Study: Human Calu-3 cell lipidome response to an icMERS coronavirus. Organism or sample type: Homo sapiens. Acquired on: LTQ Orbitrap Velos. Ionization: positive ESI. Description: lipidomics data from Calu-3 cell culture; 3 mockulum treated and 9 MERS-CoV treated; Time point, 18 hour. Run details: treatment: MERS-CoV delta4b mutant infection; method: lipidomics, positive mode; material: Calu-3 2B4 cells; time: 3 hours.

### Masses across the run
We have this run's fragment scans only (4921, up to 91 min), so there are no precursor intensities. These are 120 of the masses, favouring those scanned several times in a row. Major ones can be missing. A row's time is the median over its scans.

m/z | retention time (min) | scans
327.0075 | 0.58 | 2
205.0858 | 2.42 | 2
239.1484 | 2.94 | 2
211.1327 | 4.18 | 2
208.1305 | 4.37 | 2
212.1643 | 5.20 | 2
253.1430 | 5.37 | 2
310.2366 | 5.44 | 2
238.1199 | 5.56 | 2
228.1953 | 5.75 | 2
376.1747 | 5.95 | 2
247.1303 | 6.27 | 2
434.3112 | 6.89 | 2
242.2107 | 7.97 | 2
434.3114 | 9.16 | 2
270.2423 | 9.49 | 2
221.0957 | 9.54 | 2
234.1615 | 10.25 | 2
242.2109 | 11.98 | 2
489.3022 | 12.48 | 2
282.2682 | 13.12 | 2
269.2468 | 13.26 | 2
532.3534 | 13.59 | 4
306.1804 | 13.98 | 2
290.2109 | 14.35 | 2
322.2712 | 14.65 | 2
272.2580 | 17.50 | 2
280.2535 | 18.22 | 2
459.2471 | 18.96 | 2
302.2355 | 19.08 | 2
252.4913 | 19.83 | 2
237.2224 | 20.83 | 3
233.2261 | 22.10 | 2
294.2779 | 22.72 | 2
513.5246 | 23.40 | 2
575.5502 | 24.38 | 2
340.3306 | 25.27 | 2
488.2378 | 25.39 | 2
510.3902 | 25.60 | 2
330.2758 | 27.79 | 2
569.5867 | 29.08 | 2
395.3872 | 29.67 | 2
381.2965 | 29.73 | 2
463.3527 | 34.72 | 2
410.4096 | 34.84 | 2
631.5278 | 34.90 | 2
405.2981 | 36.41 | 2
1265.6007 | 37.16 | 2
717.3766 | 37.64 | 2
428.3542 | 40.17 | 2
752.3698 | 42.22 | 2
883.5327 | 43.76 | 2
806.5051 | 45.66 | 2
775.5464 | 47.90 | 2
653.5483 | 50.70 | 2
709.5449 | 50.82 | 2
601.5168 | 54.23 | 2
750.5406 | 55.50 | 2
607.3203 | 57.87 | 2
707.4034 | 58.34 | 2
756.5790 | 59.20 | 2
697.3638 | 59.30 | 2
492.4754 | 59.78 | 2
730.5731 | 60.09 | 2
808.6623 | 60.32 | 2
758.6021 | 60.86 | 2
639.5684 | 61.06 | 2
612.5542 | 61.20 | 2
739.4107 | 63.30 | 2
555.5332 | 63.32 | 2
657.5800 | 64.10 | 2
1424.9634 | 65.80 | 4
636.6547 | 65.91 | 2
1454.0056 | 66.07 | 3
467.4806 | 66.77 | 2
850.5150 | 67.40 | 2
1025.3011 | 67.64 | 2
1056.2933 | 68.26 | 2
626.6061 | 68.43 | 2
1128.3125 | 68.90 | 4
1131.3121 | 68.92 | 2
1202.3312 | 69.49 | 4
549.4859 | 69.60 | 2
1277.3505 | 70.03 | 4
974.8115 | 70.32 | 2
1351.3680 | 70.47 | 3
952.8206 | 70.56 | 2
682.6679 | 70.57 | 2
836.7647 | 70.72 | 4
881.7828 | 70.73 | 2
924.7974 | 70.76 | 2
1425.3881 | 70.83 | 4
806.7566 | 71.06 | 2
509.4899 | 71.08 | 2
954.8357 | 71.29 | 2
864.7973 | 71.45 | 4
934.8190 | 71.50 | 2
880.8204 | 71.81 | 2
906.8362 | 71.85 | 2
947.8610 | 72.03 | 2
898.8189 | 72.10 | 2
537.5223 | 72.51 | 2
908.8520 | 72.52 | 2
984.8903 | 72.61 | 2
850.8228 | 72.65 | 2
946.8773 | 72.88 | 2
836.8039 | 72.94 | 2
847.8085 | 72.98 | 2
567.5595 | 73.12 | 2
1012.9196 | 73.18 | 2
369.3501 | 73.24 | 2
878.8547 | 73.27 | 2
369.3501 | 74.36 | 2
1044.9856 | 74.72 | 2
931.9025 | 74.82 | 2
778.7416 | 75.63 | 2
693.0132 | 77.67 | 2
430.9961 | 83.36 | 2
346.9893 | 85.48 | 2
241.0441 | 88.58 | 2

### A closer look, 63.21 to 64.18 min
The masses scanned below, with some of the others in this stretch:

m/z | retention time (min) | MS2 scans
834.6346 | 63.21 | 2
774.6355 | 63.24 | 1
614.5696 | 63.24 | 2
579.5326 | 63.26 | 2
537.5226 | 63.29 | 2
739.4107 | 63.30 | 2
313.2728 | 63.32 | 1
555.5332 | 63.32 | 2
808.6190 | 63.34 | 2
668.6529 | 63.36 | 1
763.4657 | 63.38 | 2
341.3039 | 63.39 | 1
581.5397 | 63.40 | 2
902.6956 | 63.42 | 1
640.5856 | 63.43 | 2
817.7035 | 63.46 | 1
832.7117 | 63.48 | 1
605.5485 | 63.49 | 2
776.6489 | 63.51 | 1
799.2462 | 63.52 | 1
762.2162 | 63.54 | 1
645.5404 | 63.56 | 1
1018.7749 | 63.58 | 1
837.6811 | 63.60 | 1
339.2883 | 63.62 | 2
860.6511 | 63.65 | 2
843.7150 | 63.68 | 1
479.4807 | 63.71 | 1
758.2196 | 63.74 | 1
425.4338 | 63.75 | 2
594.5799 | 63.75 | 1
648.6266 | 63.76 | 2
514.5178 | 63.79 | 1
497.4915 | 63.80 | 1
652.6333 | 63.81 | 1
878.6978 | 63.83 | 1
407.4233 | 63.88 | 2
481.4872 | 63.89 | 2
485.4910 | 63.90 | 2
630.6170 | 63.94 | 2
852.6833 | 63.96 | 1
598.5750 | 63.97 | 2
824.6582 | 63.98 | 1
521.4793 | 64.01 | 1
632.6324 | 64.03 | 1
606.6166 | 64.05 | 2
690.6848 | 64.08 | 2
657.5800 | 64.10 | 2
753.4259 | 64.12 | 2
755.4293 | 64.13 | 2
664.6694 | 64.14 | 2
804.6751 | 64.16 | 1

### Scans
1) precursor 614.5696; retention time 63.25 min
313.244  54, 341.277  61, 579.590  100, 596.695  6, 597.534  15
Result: Best ion formula, uncertain: C37H76NO5+. A better scan would help confirm this. Much of the strong signal is not assigned to this ion.

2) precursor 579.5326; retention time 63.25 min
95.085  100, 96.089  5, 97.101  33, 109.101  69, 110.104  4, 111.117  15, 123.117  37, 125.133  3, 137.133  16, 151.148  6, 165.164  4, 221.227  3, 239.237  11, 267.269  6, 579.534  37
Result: Best ion formula, uncertain: C37H71O4+.
Fragment ions:
- 95.085 C7H11+
- 97.101 C7H13+
- 109.101 C8H13+
- 111.117 C8H15+
- 123.117 C9H15+
- 137.133 C10H17+
- 151.148 C11H19+
- 239.237 C16H31O+
- 267.269 C18H35O+
- 579.534 C37H71O4+ precursor

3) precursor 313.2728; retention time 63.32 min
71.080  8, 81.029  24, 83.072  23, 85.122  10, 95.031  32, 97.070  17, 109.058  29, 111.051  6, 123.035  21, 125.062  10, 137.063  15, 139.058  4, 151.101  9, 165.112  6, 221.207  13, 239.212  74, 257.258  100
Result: Best ion formula, uncertain: C19H37O3+. A better scan would help confirm this. Much of the strong signal is not assigned to this ion.

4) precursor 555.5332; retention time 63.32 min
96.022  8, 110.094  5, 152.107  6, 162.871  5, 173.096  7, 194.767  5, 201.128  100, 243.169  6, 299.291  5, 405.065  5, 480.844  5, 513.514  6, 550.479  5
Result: Best ion formula, uncertain: C35H71O4+.

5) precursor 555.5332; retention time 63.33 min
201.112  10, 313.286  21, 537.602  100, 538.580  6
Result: Best ion formula, uncertain: C35H71O4+. A better scan would help confirm this. Much of the strong signal is not assigned to this ion.

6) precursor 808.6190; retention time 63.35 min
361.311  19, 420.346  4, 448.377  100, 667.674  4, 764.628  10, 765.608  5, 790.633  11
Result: Ion formula C47H87NO7P+; adduct and structure open. A better scan would help confirm this.

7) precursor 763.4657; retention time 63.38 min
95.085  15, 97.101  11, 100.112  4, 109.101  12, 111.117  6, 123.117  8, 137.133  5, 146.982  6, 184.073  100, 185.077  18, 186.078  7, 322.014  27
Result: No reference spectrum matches. No confident formula. Fragments with one fitting formula: 123.117 C9H15+, 111.117 C8H15+, 109.101 C8H13+, 97.101 C7H13+, 95.085 C7H11+.

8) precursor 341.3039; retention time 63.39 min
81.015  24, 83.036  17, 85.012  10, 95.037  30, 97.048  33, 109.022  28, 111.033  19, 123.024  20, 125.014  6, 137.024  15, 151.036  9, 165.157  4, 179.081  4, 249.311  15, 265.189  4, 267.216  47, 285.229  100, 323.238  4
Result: Ion formula C21H41O3+; adduct and structure open. A better scan would help confirm this. Much of the strong signal is not assigned to this ion.

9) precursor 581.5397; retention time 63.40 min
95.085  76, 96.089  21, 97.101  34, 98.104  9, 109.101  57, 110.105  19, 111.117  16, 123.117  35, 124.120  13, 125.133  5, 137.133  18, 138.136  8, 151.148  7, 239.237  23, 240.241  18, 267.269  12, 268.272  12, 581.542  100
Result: Best ion formula, uncertain: C37H71O4+. What was isolated is the M+2 isotope of that ion. Confidence 0.69.

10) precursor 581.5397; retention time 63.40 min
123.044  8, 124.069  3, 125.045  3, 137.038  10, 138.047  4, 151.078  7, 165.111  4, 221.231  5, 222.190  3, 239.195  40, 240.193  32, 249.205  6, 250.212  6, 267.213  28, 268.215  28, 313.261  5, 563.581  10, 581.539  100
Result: Best ion formula, uncertain: C37H71O4+. What was isolated is the M+2 isotope of that ion.

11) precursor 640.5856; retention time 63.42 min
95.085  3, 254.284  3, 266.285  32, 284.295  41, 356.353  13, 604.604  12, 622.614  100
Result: Ion formula C39H78NO5+; adduct and structure open. Much of the strong signal is not assigned to this ion.

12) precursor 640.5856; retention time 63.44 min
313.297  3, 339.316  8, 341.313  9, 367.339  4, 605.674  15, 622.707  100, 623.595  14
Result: Best ion formula, uncertain: C39H78NO5+. A better scan would help confirm this. Much of the strong signal is not assigned to this ion.

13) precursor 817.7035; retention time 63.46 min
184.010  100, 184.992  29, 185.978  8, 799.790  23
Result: Best ion formula, uncertain: C47H96N2O6P+. What was isolated is the M+2 isotope of that ion.

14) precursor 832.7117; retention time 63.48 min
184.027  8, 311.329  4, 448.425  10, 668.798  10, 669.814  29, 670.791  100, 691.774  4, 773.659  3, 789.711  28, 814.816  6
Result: Best ion formula, uncertain: C48H96NO9+. What was isolated is the M+2 isotope of that ion.

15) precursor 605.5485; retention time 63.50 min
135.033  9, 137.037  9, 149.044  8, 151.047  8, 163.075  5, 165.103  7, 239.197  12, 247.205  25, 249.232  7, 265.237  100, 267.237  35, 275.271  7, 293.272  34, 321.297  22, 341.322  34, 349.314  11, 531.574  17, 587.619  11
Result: Ion formula C39H73O4+; adduct and structure open. A better scan would help confirm this.

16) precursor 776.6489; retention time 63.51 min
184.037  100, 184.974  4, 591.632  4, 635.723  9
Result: A weak lead: PC O-36:0, C44H90NO7P, [M+H]+. Confidence 0.51.
Fragment ions:
- 184.037 C4H11NO5P+

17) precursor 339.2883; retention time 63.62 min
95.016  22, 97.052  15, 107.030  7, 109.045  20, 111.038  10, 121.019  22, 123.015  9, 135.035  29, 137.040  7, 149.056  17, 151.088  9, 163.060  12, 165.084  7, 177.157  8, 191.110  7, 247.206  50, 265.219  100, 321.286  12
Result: Best ion formula, uncertain: C21H39O3+. A better scan would help confirm this. Much of the strong signal is not assigned to this ion.

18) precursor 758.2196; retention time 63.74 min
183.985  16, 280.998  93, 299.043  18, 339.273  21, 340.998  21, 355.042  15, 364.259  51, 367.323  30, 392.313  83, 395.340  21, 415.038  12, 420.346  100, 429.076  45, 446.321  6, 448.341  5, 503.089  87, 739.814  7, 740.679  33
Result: Likely siloxane background ion. A better scan would help confirm this. Confidence 0.93.

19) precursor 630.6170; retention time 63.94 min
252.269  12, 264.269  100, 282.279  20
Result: A weak lead: Cer 42:2;O2, C42H81NO3, [M+H-H2O]+. Confidence 0.67.
Fragment ions:
- 252.269 C17H34N+
- 264.269 C18H34N+
- 282.279 C18H36NO+

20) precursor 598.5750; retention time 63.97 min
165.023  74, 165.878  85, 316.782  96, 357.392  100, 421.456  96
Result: Best ion formula, uncertain: C37H76NO4+.

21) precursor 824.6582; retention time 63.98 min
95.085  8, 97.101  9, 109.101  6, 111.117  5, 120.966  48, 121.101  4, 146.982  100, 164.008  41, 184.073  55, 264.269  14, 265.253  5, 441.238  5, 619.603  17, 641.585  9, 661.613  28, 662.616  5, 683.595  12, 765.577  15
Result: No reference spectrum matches. No confident formula. Fragments with one fitting formula: 111.117 C8H15+, 109.101 C8H13+, 97.101 C7H13+, 95.085 C7H11+.

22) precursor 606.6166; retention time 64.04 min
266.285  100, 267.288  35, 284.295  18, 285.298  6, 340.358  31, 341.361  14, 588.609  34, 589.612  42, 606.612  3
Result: C40H80NO2+; most likely C40H79NO2 as [M+H]+. No structure assigned. Confidence 0.89.
Fragment ions:
- 266.285 C18H36N+
- 284.295 C18H38NO+
- 340.358 C22H46NO+
- 588.609 C40H78NO+

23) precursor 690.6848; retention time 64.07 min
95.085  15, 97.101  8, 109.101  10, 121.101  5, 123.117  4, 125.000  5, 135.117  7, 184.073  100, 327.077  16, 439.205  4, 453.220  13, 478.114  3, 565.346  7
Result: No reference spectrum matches. No confident formula. Fragments with one fitting formula: 135.117 C10H15+, 109.101 C8H13+, 97.101 C7H13+, 95.085 C7H11+.

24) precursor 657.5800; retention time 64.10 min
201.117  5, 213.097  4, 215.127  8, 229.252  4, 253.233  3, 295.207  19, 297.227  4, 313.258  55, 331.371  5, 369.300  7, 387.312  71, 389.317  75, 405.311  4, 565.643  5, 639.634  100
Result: Ion formula C43H77O4+; adduct and structure open. A better scan would help confirm this. Much of the strong signal is not assigned to this ion.

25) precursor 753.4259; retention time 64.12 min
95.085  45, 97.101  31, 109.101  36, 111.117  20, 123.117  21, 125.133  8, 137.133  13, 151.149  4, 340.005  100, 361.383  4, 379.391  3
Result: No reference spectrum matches. No confident formula. Fragments with one fitting formula: 137.133 C10H17+, 125.133 C9H17+, 123.117 C9H15+, 111.117 C8H15+, 109.101 C8H13+, 97.101 C7H13+, 95.085 C7H11+.

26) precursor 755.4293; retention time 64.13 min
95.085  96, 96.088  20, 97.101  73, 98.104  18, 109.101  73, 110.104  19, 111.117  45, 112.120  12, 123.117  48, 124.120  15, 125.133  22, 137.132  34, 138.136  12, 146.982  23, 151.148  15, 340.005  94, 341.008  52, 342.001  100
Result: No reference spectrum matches. Tentative formulas, best first: C34H69NaO14P+, score 0.13. Fragments with one fitting formula: 151.148 C11H19+, 137.132 C10H17+, 125.133 C9H17+, 123.117 C9H15+, 111.117 C8H15+, 109.101 C8H13+, 97.101 C7H13+, 95.085 C7H11+.

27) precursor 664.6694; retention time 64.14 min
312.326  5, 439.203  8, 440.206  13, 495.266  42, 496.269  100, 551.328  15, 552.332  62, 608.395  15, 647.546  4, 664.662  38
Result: Likely inorganic or metal-containing ion. A better scan would help confirm this. Confidence 0.77.

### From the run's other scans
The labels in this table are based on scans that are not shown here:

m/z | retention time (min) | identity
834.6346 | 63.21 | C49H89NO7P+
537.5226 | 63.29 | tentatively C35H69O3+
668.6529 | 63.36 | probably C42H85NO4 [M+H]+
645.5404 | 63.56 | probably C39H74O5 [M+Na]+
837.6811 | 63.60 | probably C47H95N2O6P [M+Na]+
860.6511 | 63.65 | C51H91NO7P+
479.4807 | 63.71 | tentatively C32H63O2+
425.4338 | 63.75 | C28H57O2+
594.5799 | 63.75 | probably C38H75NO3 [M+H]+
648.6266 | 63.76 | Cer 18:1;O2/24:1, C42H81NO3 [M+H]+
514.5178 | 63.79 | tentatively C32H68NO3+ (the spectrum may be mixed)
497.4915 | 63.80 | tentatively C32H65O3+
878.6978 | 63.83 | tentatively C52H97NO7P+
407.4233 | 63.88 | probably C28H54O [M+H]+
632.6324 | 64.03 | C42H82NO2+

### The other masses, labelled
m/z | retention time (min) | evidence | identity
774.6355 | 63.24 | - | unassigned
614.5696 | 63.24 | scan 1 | tentatively C37H76NO5+ (the spectrum may be mixed)
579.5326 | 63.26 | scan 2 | tentatively C37H71O4+
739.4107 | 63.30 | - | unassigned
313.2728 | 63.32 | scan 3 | tentatively C19H37O3+ (the spectrum may be mixed)
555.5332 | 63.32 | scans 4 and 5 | tentatively C35H71O4+
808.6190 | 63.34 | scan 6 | probably C47H87NO7P+
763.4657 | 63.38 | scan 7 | unassigned
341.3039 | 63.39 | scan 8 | probably C21H41O3+ (the spectrum may be mixed)
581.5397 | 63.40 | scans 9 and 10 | perhaps an isotope peak of C37H71O4+
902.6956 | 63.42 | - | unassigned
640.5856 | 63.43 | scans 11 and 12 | probably C39H78NO5+ (the spectrum may be mixed)
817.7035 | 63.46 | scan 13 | perhaps an isotope peak of C47H96N2O6P+
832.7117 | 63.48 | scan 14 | perhaps an isotope peak of C48H96NO9+
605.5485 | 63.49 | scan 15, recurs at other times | probably C39H73O4+ (perhaps background, or a peak's tail)
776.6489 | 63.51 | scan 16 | tentatively PC O-36:0, C44H90NO7P [M+H]+
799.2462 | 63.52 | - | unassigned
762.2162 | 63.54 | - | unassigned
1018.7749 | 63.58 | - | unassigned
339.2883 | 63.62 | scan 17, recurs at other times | tentatively C21H39O3+ (the spectrum may be mixed) (perhaps background, or a peak's tail)
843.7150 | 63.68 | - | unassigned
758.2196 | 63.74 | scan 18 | probably a siloxane background ion
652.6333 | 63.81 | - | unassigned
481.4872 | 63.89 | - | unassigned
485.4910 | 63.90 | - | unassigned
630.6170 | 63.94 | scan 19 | tentatively Cer 42:2;O2, C42H81NO3 [M+H-H2O]+
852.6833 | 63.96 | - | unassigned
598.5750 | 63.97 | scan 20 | tentatively C37H76NO4+
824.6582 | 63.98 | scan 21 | unassigned
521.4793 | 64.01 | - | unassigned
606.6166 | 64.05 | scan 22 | probably C40H79NO2 [M+H]+
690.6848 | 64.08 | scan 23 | unassigned
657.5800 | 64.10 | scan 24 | probably C43H77O4+ (the spectrum may be mixed)
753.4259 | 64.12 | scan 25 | unassigned
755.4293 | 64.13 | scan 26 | unassigned
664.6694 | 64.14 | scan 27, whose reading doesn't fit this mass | unassigned
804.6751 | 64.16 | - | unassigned